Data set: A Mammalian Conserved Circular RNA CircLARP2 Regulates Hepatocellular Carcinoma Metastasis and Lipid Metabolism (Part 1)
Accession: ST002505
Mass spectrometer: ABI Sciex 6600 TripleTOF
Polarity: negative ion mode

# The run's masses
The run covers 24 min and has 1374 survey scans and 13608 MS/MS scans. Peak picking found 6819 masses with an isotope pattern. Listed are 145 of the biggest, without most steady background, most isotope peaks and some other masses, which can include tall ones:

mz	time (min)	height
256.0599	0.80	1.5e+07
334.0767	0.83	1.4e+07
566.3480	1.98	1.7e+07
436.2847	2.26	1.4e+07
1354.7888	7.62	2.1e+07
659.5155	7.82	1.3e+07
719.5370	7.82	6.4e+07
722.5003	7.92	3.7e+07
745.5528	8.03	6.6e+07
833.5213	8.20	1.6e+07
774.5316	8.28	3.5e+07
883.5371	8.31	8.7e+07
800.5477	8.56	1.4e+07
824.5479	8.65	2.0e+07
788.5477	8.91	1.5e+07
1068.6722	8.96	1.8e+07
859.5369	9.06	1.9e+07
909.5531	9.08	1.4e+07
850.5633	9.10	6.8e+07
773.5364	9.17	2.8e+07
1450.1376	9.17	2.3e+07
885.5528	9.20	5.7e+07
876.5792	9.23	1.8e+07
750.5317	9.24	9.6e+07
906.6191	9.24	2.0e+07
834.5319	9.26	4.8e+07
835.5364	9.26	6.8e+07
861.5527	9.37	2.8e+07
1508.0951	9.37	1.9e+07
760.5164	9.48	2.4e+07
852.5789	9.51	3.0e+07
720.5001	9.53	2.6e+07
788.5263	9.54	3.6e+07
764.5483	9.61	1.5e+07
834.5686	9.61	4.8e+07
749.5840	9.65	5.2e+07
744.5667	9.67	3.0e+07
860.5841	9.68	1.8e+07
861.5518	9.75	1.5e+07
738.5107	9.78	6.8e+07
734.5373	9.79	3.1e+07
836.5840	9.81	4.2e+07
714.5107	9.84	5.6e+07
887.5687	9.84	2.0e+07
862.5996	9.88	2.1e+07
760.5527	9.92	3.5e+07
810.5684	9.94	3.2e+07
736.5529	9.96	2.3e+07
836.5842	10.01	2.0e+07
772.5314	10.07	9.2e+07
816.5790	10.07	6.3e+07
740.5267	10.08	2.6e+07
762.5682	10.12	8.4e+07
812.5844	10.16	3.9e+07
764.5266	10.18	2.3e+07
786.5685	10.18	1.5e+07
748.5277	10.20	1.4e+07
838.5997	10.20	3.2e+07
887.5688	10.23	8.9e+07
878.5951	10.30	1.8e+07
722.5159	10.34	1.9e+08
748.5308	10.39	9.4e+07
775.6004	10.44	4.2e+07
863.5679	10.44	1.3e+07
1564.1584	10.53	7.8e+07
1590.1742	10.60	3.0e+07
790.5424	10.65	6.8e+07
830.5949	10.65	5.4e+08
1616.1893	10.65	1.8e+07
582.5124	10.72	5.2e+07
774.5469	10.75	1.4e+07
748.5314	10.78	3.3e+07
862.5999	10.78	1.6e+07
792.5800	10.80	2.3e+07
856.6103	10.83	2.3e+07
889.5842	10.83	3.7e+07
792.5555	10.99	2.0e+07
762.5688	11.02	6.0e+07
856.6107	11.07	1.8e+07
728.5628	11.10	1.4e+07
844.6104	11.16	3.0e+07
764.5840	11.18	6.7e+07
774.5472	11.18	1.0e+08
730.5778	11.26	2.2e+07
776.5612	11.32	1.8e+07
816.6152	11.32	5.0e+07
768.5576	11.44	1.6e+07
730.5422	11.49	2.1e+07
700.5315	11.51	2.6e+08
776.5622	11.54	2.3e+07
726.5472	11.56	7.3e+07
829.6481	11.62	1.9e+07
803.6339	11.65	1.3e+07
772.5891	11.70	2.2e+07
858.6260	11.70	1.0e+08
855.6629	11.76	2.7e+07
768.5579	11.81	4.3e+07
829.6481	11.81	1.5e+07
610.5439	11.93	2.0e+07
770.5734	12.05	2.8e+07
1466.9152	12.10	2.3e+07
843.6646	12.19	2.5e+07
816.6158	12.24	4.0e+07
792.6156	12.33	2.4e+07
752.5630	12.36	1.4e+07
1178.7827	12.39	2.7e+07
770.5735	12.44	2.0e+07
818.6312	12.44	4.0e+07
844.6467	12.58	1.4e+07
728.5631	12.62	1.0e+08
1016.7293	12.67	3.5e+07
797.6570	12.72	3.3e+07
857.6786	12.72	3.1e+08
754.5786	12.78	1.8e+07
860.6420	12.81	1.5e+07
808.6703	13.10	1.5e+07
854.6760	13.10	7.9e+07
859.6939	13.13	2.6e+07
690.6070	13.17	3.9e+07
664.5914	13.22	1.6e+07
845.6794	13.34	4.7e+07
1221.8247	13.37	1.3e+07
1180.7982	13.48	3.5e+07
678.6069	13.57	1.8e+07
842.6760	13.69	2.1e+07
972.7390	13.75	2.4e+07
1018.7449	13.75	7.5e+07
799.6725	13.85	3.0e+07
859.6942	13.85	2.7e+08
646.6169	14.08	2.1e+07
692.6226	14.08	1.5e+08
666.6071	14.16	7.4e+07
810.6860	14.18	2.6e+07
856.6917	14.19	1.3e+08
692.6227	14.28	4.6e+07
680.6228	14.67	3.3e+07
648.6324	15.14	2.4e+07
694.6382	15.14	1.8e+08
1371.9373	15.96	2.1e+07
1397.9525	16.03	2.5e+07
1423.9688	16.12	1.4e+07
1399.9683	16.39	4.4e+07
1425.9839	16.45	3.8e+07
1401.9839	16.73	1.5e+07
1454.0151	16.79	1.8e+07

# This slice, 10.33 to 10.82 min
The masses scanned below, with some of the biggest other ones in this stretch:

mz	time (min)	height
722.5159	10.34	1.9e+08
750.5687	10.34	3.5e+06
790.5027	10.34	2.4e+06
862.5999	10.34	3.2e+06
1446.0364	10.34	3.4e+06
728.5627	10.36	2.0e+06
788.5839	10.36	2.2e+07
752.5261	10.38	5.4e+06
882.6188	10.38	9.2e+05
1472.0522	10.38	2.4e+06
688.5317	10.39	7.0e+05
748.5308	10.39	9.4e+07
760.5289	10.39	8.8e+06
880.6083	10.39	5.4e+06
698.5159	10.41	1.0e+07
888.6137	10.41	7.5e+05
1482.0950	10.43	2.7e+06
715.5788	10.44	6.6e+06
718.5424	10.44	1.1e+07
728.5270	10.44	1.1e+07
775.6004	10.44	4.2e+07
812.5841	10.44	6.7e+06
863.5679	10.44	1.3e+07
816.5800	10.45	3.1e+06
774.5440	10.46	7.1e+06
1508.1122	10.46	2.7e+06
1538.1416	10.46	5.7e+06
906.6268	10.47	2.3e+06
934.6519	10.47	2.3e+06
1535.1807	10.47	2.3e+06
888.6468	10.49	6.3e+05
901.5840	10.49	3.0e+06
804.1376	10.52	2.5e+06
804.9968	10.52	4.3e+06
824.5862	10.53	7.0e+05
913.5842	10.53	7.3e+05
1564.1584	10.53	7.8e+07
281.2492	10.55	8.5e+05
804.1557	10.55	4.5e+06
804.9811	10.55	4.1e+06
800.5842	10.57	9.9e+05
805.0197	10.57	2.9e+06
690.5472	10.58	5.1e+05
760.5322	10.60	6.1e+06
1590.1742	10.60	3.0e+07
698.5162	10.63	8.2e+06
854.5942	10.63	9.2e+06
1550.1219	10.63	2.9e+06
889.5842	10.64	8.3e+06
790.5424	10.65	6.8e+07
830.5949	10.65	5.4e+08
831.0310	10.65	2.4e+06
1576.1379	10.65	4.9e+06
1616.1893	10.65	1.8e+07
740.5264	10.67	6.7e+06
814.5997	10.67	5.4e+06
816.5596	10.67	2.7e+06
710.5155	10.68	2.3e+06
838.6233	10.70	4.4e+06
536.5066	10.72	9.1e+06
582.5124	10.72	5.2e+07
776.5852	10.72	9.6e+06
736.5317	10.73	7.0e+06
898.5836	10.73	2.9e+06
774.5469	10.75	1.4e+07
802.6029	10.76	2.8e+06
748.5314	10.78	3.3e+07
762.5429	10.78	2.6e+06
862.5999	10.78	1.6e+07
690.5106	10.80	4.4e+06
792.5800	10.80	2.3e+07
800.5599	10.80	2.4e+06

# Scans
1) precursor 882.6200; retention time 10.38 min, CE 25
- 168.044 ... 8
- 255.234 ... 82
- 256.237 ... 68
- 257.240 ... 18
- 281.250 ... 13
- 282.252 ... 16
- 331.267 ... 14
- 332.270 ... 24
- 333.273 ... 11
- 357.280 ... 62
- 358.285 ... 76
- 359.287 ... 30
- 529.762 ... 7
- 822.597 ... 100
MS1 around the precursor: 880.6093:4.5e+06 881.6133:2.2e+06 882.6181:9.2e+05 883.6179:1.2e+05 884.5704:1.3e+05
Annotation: Tentative composition C49H87NO10P-. What was isolated is the M+2 isotope of that ion.

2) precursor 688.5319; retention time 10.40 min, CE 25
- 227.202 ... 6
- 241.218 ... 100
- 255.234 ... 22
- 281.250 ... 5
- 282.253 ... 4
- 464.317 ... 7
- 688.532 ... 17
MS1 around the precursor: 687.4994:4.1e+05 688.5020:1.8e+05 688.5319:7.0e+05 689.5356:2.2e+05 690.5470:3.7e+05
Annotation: Composition C38H75NO7P-; not identified further. Likely class: Glycerophospholipids.
Assigned peaks: 227.202: C14H27O2- | 241.218: C15H29O2- | 255.234: C16H31O2- | 281.250: C18H33O2- | 464.317: C23H47NO6P- | 688.532: precursor

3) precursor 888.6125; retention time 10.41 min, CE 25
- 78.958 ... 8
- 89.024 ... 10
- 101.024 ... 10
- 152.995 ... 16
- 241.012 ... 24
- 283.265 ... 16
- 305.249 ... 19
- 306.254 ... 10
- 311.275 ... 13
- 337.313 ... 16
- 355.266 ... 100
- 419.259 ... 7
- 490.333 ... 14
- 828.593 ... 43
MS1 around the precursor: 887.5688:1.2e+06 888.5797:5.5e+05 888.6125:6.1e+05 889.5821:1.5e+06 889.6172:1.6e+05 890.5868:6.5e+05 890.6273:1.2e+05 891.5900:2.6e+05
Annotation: A weak lead: PC O-42:8, C50H86NO7P, [M+HCOO]-.
Assigned peaks: 89.024: C3H5O3- | 101.024: C4H5O3- | 241.012: C6H10O8P- | 283.265: C18H35O2- | 305.249: C20H33O2- | 311.275: C23H35- | 337.313: C22H41O2- | 355.266: C24H35O2- | 419.259: C28H35O3- | 490.333: C32H44NO3- | 828.593: C49H83NO7P-

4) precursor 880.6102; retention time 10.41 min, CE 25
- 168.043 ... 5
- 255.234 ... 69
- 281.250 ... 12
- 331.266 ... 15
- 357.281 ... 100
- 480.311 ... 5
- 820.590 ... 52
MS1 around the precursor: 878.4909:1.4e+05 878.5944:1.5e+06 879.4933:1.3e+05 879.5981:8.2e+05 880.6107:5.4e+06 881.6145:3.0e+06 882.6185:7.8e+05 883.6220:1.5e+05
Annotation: [M+HCOO]- of PC 16:0_24:5, C48H86NO8P (rule-based lipid annotation). Chain lengths come from the fragments; sn-positions and double-bond positions are open.
Assigned peaks: 168.043: C4H11NO4P- | 255.234: C16H31O2- | 281.250: C18H33O2- | 331.266: C22H35O2- | 357.281: C24H37O2- | 480.311: C23H47NO7P- | 820.590: C47H83NO8P-

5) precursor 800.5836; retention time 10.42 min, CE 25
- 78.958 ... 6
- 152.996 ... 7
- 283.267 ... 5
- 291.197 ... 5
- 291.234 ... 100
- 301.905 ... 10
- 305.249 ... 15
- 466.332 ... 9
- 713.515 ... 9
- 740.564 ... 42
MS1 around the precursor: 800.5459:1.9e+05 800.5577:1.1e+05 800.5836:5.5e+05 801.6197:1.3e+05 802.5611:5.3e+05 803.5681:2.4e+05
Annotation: Composition C44H83NO9P-; not identified further. Likely class: Glycerophospholipids.
Assigned peaks: 152.996: C3H6O5P- | 291.197: C18H27O3- | 291.234: C19H31O2- | 305.249: C20H33O2- | 466.332: C23H49NO6P- | 713.515: C40H74O8P- | 740.564: C42H79NO7P-

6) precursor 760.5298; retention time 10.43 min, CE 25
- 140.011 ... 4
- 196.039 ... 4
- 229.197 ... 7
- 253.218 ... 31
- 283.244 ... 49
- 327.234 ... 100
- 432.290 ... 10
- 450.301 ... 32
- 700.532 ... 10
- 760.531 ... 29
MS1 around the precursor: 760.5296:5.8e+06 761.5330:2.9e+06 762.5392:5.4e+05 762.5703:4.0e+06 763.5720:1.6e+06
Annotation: Likely formula C44H76NO7P ([M-H]-, ion C44H75NO7P-). Likely class: Glycerophospholipids.
Assigned peaks: 140.011: C2H7NO4P- | 196.039: C5H11NO5P- | 229.197: C17H25- | 253.218: C16H29O2- | 283.244: C21H31- | 327.234: C22H31O2- | 432.290: C22H43NO5P- | 450.301: C22H45NO6P- | 760.531: precursor

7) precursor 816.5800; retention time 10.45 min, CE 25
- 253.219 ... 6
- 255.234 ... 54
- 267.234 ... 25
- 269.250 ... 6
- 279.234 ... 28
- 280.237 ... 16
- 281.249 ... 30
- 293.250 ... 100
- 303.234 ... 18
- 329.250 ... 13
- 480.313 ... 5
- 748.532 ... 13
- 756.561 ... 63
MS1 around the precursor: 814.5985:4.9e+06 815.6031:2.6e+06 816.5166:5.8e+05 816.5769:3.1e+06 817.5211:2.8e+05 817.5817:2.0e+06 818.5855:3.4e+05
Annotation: Fragments are those of a phosphatidylcholine. Mass fits PC 35:2, C43H82NO8P, as [M+HCOO]-.
Assigned peaks: 253.219: C16H29O2- | 255.234: C16H31O2- | 267.234: C17H31O2- | 269.250: C17H33O2- | 279.234: C18H31O2- | 281.249: C18H33O2- | 293.250: C19H33O2- | 303.234: C20H31O2- | 329.250: C22H33O2- | 748.532: C43H75NO7P-

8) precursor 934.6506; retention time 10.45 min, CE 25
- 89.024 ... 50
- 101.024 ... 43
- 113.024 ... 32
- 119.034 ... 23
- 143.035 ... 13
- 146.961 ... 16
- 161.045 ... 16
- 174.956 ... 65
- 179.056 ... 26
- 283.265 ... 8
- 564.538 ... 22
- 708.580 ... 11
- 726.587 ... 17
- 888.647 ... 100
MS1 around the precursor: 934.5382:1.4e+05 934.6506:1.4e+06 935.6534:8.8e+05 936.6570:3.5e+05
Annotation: Composition C49H92NO15-; not identified further. Likely class: Sphingolipids.
Assigned peaks: 113.024: C5H5O3- | 143.035: C6H7O4- | 161.045: C6H9O5- | 179.056: C6H11O6- | 283.265: C18H35O2- | 564.538: C36H70NO3- | 708.580: C42H78NO7- | 888.647: C48H90NO13-

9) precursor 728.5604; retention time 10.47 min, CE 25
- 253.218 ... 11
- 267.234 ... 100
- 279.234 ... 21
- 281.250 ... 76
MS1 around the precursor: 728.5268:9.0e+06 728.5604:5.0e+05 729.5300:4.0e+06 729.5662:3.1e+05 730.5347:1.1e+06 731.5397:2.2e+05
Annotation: Likely formula C41H80NO7P ([M-H]-, ion C41H79NO7P-). Likely class: Glycerophospholipids.
Assigned peaks: 253.218: C16H29O2- | 267.234: C17H31O2- | 279.234: C18H31O2- | 281.250: C18H33O2-

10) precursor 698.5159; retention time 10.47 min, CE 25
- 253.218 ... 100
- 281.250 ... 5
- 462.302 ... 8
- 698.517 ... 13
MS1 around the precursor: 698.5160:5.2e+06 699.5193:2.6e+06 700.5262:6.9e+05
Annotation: [M-H]- of PE O-34:3, C39H74NO7P.
Assigned peaks: 253.218: C16H29O2- | 281.250: C18H33O2- | 462.302: C23H45NO6P- | 698.517: precursor

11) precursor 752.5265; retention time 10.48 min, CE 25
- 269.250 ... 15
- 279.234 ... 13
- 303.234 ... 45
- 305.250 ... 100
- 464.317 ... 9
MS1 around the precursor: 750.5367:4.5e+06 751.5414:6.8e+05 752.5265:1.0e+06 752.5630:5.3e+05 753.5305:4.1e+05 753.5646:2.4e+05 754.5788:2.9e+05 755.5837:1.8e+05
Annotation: phosphatidylethanolamine; PE 17:0_20:4; C42H76NO8P; [M-H]-.
Assigned peaks: 269.250: C17H33O2- | 279.234: C18H31O2- | 303.234: C20H31O2- | 305.250: C20H33O2- | 464.317: C23H47NO6P-

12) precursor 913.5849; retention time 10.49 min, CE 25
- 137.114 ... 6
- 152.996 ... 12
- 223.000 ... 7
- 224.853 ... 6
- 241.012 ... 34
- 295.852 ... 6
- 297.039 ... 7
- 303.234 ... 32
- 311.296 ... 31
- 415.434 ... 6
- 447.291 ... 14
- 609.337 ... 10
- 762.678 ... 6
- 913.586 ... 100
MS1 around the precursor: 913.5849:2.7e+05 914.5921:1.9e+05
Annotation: [M-H]- of PI 20:0_20:4, C49H87O13P (rule-based lipid annotation).
Assigned peaks: 152.996: C3H6O5P- | 241.012: C6H10O8P- | 297.039: C9H14O9P- | 303.234: C20H31O2- | 311.296: C20H39O2- | 913.586: precursor

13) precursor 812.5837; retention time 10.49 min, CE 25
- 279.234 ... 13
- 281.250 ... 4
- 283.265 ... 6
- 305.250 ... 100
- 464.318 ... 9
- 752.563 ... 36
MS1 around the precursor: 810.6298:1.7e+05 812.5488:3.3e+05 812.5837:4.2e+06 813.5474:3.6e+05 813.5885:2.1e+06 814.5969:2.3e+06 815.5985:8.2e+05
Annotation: Likely formula C44H82NO7P ([M+HCOO]-, ion C45H83NO9P-). Likely class: Glycerophospholipids.
Assigned peaks: 279.234: C18H31O2- | 281.250: C18H33O2- | 283.265: C18H35O2- | 305.250: C20H33O2- | 752.563: C43H79NO7P-

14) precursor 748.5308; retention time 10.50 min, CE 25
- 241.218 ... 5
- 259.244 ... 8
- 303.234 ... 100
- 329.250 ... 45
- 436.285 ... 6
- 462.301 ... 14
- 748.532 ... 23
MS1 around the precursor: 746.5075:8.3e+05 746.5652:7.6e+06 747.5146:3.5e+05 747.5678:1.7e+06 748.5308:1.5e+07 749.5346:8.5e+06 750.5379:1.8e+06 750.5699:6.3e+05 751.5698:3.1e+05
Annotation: Likely formula C43H76NO7P ([M-H]-, ion C43H75NO7P-). Likely class: Glycerophospholipids.
Assigned peaks: 241.218: C15H29O2- | 259.244: C19H31- | 303.234: C20H31O2- | 329.250: C22H33O2- | 436.285: C21H43NO6P- | 462.301: C23H45NO6P- | 748.532: precursor

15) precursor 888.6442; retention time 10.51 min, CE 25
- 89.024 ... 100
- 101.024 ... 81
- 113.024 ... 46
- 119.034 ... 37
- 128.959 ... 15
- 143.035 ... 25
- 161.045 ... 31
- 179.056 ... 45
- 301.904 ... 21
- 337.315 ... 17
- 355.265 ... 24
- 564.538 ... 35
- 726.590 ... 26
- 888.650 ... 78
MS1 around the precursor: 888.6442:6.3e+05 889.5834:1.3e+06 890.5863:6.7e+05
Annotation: Comes out with scan 8, whose fragments include this mass, so it may be a piece broken off in the ion source. From this scan alone: Tentative composition C48H90NO13-.

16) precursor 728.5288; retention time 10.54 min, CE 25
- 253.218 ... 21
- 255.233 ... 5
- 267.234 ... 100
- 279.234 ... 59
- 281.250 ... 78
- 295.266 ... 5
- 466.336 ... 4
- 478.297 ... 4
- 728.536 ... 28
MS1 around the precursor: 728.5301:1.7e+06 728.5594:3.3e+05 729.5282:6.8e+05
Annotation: Level 3: PE 17:1_18:1 | C40H76NO8P | [M-H]-. Double-bond positions are not determined.
Assigned peaks: 253.218: C16H29O2- | 255.233: C16H31O2- | 267.234: C17H31O2- | 279.234: C18H31O2- | 281.250: C18H33O2- | 295.266: C19H35O2-

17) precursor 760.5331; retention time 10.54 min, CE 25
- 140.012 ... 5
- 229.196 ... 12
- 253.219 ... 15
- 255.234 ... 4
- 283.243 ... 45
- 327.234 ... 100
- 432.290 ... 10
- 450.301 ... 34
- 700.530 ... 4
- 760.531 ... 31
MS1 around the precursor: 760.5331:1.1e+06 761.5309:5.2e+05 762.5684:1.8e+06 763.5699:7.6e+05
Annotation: Likely formula C44H76NO7P ([M-H]-, ion C44H75NO7P-). Likely class: Glycerophospholipids.
Assigned peaks: 140.012: C2H7NO4P- | 253.219: C16H29O2- | 255.234: C16H31O2- | 283.243: C21H31- | 327.234: C22H31O2- | 432.290: C22H43NO5P- | 450.301: C22H45NO6P- | 760.531: precursor

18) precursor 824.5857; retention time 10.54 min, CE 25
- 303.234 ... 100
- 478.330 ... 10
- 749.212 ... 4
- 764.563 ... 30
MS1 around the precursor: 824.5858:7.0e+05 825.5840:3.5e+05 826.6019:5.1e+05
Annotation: Likely formula C45H82NO7P ([M+HCOO]-, ion C46H83NO9P-). Likely class: Glycerophospholipids.
Assigned peaks: 303.234: C20H31O2- | 764.563: C44H79NO7P-

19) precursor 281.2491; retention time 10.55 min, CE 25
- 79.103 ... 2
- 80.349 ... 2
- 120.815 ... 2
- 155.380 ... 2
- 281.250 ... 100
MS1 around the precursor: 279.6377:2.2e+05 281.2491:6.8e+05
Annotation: Composition C18H33O2-; not identified further. This scan alone may not settle the call.

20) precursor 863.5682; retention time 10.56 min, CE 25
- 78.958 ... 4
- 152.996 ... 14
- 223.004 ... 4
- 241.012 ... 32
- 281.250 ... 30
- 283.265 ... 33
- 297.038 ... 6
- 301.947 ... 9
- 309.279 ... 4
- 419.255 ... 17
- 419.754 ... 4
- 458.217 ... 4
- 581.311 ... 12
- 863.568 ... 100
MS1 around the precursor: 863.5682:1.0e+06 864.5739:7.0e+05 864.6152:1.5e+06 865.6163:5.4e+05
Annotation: Fragments are those of a phosphatidylinositol. Mass fits PI 18:0_18:1, C45H85O13P, as [M-H]-.
Assigned peaks: 78.958: O3P- | 152.996: C3H6O5P- | 241.012: C6H10O8P- | 281.250: C18H33O2- | 283.265: C18H35O2- | 297.038: C9H14O9P- | 581.311: C27H50O11P- | 863.568: precursor

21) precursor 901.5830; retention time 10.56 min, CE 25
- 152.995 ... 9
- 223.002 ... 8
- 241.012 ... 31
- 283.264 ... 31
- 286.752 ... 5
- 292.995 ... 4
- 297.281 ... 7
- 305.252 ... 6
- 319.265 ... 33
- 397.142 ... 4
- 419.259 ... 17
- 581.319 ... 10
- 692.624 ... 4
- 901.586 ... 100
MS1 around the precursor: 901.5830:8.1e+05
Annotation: [M-H]- of PI 18:0_21:3, C48H87O13P (rule-based lipid annotation).
Assigned peaks: 223.002: C6H8O7P- | 241.012: C6H10O8P- | 283.264: C18H35O2- | 297.281: C19H37O2- | 319.265: C21H35O2- | 901.586: precursor

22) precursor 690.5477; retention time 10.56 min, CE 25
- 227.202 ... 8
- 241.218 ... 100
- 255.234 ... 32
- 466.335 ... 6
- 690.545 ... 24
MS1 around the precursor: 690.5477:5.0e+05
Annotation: A weak lead: PE O-33:0, C38H78NO7P, [M-H]-.
Assigned peaks: 227.202: C14H27O2- | 241.218: C15H29O2- | 255.234: C16H31O2- | 690.545: precursor

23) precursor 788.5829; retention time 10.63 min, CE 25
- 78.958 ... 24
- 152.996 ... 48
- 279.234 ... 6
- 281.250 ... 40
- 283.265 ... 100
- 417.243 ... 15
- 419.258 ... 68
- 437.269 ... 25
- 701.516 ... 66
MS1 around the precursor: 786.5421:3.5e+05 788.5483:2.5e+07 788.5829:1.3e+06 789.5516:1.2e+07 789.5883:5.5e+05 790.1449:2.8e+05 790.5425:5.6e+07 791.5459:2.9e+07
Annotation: Likely formula C43H84NO9P ([M-H]-, ion C43H83NO9P-). Likely class: Glycerophospholipids. The spectrum may be mixed.
Assigned peaks: 152.996: C3H6O5P- | 279.234: C18H31O2- | 281.250: C18H33O2- | 283.265: C18H35O2- | 417.243: C21H38O6P- | 419.258: C21H40O6P- | 437.269: C21H42O7P- | 701.516: C39H74O8P-

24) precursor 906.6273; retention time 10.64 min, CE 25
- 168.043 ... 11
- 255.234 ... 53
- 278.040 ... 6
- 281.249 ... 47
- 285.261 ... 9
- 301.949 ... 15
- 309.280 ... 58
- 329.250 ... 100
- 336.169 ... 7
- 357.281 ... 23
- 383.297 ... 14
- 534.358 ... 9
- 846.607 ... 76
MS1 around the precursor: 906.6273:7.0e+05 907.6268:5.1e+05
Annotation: Fragments are those of a phosphatidylcholine. Mass fits PC 42:6, C50H88NO8P, as [M+HCOO]-.
Assigned peaks: 168.043: C4H11NO4P- | 255.234: C16H31O2- | 281.249: C18H33O2- | 309.280: C20H37O2- | 329.250: C22H33O2- | 357.281: C24H37O2- | 383.297: C26H39O2- | 534.358: C27H53NO7P- | 846.607: C49H85NO8P-

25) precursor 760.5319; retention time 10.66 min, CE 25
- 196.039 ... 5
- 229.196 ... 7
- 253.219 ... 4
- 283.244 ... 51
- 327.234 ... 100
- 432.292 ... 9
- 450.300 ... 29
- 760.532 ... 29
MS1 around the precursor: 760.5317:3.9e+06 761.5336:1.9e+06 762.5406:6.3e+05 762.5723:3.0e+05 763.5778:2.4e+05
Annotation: Likely formula C44H76NO7P ([M-H]-, ion C44H75NO7P-). Likely class: Glycerophospholipids.
Assigned peaks: 196.039: C5H11NO5P- | 229.196: C17H25- | 253.219: C16H29O2- | 283.244: C21H31- | 327.234: C22H31O2- | 450.300: C22H45NO6P- | 760.532: precursor

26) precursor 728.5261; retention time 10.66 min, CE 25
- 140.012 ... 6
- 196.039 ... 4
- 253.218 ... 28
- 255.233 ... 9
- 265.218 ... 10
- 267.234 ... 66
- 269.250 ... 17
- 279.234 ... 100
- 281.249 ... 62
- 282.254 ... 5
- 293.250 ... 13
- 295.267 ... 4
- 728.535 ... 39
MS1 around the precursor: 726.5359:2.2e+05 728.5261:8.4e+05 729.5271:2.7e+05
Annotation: PE 17:1_18:1, C40H76NO8P, [M-H]-; phosphatidylethanolamine by its class-specific fragments.
Assigned peaks: 140.012: C2H7NO4P- | 196.039: C5H11NO5P- | 253.218: C16H29O2- | 255.233: C16H31O2- | 265.218: C17H29O2- | 267.234: C17H31O2- | 269.250: C17H33O2- | 279.234: C18H31O2- | 281.249: C18H33O2- | 293.250: C19H33O2-

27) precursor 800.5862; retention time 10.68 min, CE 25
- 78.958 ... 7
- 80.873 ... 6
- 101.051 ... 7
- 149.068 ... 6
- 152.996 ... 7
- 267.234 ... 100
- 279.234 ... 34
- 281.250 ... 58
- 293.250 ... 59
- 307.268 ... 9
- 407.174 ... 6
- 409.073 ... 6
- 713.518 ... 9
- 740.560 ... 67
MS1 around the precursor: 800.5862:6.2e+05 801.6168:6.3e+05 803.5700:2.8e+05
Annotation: Composition C44H83NO9P-; not identified further. Likely class: Glycerophospholipids.
Assigned peaks: 152.996: C3H6O5P- | 267.234: C17H31O2- | 279.234: C18H31O2- | 281.250: C18H33O2- | 293.250: C19H33O2-

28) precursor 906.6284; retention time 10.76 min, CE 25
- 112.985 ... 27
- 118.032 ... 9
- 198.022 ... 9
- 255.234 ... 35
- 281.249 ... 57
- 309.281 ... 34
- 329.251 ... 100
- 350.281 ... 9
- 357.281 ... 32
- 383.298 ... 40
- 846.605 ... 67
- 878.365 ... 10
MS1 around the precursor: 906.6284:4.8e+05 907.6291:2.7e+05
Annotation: Fragments are those of a phosphatidylcholine. Mass fits PC 42:6, C50H88NO8P, as [M+HCOO]-. Only the total of carbons and double bonds is known.
Assigned peaks: 255.234: C16H31O2- | 281.249: C18H33O2- | 309.281: C20H37O2- | 329.251: C22H33O2- | 357.281: C24H37O2- | 846.605: C49H85NO8P-

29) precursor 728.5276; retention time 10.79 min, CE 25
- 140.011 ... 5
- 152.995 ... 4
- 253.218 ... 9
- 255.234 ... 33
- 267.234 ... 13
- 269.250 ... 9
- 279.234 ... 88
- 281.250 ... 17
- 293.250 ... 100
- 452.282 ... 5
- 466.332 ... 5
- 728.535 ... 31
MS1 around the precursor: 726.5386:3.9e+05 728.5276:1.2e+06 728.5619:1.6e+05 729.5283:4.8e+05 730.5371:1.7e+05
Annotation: Level 3: PE 35:2 | C40H76NO8P | [M-H]-.
Assigned peaks: 140.011: C2H7NO4P- | 253.218: C16H29O2- | 255.234: C16H31O2- | 267.234: C17H31O2- | 269.250: C17H33O2- | 279.234: C18H31O2- | 281.250: C18H33O2- | 293.250: C19H33O2- | 466.332: C23H49NO6P-

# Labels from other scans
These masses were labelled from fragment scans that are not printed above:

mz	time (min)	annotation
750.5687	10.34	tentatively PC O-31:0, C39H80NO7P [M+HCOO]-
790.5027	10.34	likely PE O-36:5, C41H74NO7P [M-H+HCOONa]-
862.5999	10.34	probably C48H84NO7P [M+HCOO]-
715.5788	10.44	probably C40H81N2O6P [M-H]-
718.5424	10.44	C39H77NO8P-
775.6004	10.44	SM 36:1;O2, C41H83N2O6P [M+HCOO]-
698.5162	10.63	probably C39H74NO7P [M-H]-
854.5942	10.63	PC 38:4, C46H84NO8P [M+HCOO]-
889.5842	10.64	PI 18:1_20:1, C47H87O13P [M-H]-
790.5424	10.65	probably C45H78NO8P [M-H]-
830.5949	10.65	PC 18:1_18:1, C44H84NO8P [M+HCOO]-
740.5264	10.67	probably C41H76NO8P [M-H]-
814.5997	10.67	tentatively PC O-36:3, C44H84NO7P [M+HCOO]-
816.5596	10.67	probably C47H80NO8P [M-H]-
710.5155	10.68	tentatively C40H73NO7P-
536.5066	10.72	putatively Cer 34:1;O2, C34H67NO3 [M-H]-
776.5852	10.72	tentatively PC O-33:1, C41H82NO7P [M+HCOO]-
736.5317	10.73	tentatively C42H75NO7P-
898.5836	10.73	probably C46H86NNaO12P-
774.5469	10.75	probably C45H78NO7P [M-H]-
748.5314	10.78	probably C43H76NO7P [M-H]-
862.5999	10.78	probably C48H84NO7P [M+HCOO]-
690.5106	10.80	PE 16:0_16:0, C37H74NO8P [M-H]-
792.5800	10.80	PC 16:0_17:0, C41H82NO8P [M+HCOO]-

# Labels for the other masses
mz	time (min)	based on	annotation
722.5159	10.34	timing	probably [M-H]- of the molecule that gives 790.5027 (likely PE O-36:5)
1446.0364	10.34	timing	probably [2M-H]- of the molecule that gives 790.5027 (likely PE O-36:5)
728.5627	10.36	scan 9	probably C41H80NO7P [M-H]-
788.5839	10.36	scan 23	probably C43H84NO9P [M-H]- (the spectrum may be mixed)
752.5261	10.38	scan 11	PE 17:0_20:4, C42H76NO8P [M-H]-
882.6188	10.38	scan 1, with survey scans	probably an isotope peak of 880.6083
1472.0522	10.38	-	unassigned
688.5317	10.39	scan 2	C38H75NO7P-
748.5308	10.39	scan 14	probably C43H76NO7P [M-H]-
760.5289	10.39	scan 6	probably C44H76NO7P [M-H]-
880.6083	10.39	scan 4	PC 16:0_24:5, C48H86NO8P [M+HCOO]-
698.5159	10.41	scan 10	PE O-34:3, C39H74NO7P [M-H]-
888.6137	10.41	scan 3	tentatively PC O-42:8, C50H86NO7P [M+HCOO]-
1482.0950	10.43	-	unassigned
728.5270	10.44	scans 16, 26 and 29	PE 17:1_18:1, C40H76NO8P [M-H]-
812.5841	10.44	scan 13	probably C44H82NO7P [M+HCOO]-
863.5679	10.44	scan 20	PI 18:0_18:1, C45H85O13P [M-H]-
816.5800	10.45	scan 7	PC 35:2, C43H82NO8P [M+HCOO]-
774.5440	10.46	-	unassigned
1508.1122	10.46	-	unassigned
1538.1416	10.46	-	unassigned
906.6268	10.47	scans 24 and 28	PC 42:6, C50H88NO8P [M+HCOO]-
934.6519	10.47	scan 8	C49H92NO15-
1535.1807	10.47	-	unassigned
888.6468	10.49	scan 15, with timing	C48H90NO13-, probably an in-source fragment of the molecule that gives 934.6519 (C49H92NO15-)
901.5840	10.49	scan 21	PI 18:0_21:3, C48H87O13P [M-H]-
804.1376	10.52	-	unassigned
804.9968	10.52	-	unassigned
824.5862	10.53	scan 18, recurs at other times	probably C45H82NO7P [M+HCOO]- (perhaps background, or a peak's tail)
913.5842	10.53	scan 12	PI 20:0_20:4, C49H87O13P [M-H]-
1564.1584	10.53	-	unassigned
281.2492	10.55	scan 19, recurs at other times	probably C18H33O2- (perhaps background, or a peak's tail)
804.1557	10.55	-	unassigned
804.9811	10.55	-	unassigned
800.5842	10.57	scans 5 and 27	C44H83NO9P-
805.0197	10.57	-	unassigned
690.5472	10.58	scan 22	tentatively PE O-33:0, C38H78NO7P [M-H]-
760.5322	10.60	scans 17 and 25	probably C44H76NO7P [M-H]-
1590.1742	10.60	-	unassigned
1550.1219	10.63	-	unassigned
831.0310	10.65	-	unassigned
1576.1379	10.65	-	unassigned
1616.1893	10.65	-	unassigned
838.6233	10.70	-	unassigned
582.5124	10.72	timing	probably [M+HCOO]- of the molecule that gives 536.5066 (putatively Cer 34:1;O2)
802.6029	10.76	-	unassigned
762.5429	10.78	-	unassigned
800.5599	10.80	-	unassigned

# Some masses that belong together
- At 10.34 min, 3 masses probably come from one molecule, likely PE O-36:5 (C41H74NO7P): 790.5027 [M-H+HCOONa]-, 722.5159 [M-H]- and 1446.0364 [2M-H]-.
- At 10.72 min, 2 masses probably come from one molecule, putatively Cer 34:1;O2 (C34H67NO3): 536.5066 [M-H]- and 582.5124 [M+HCOO]-.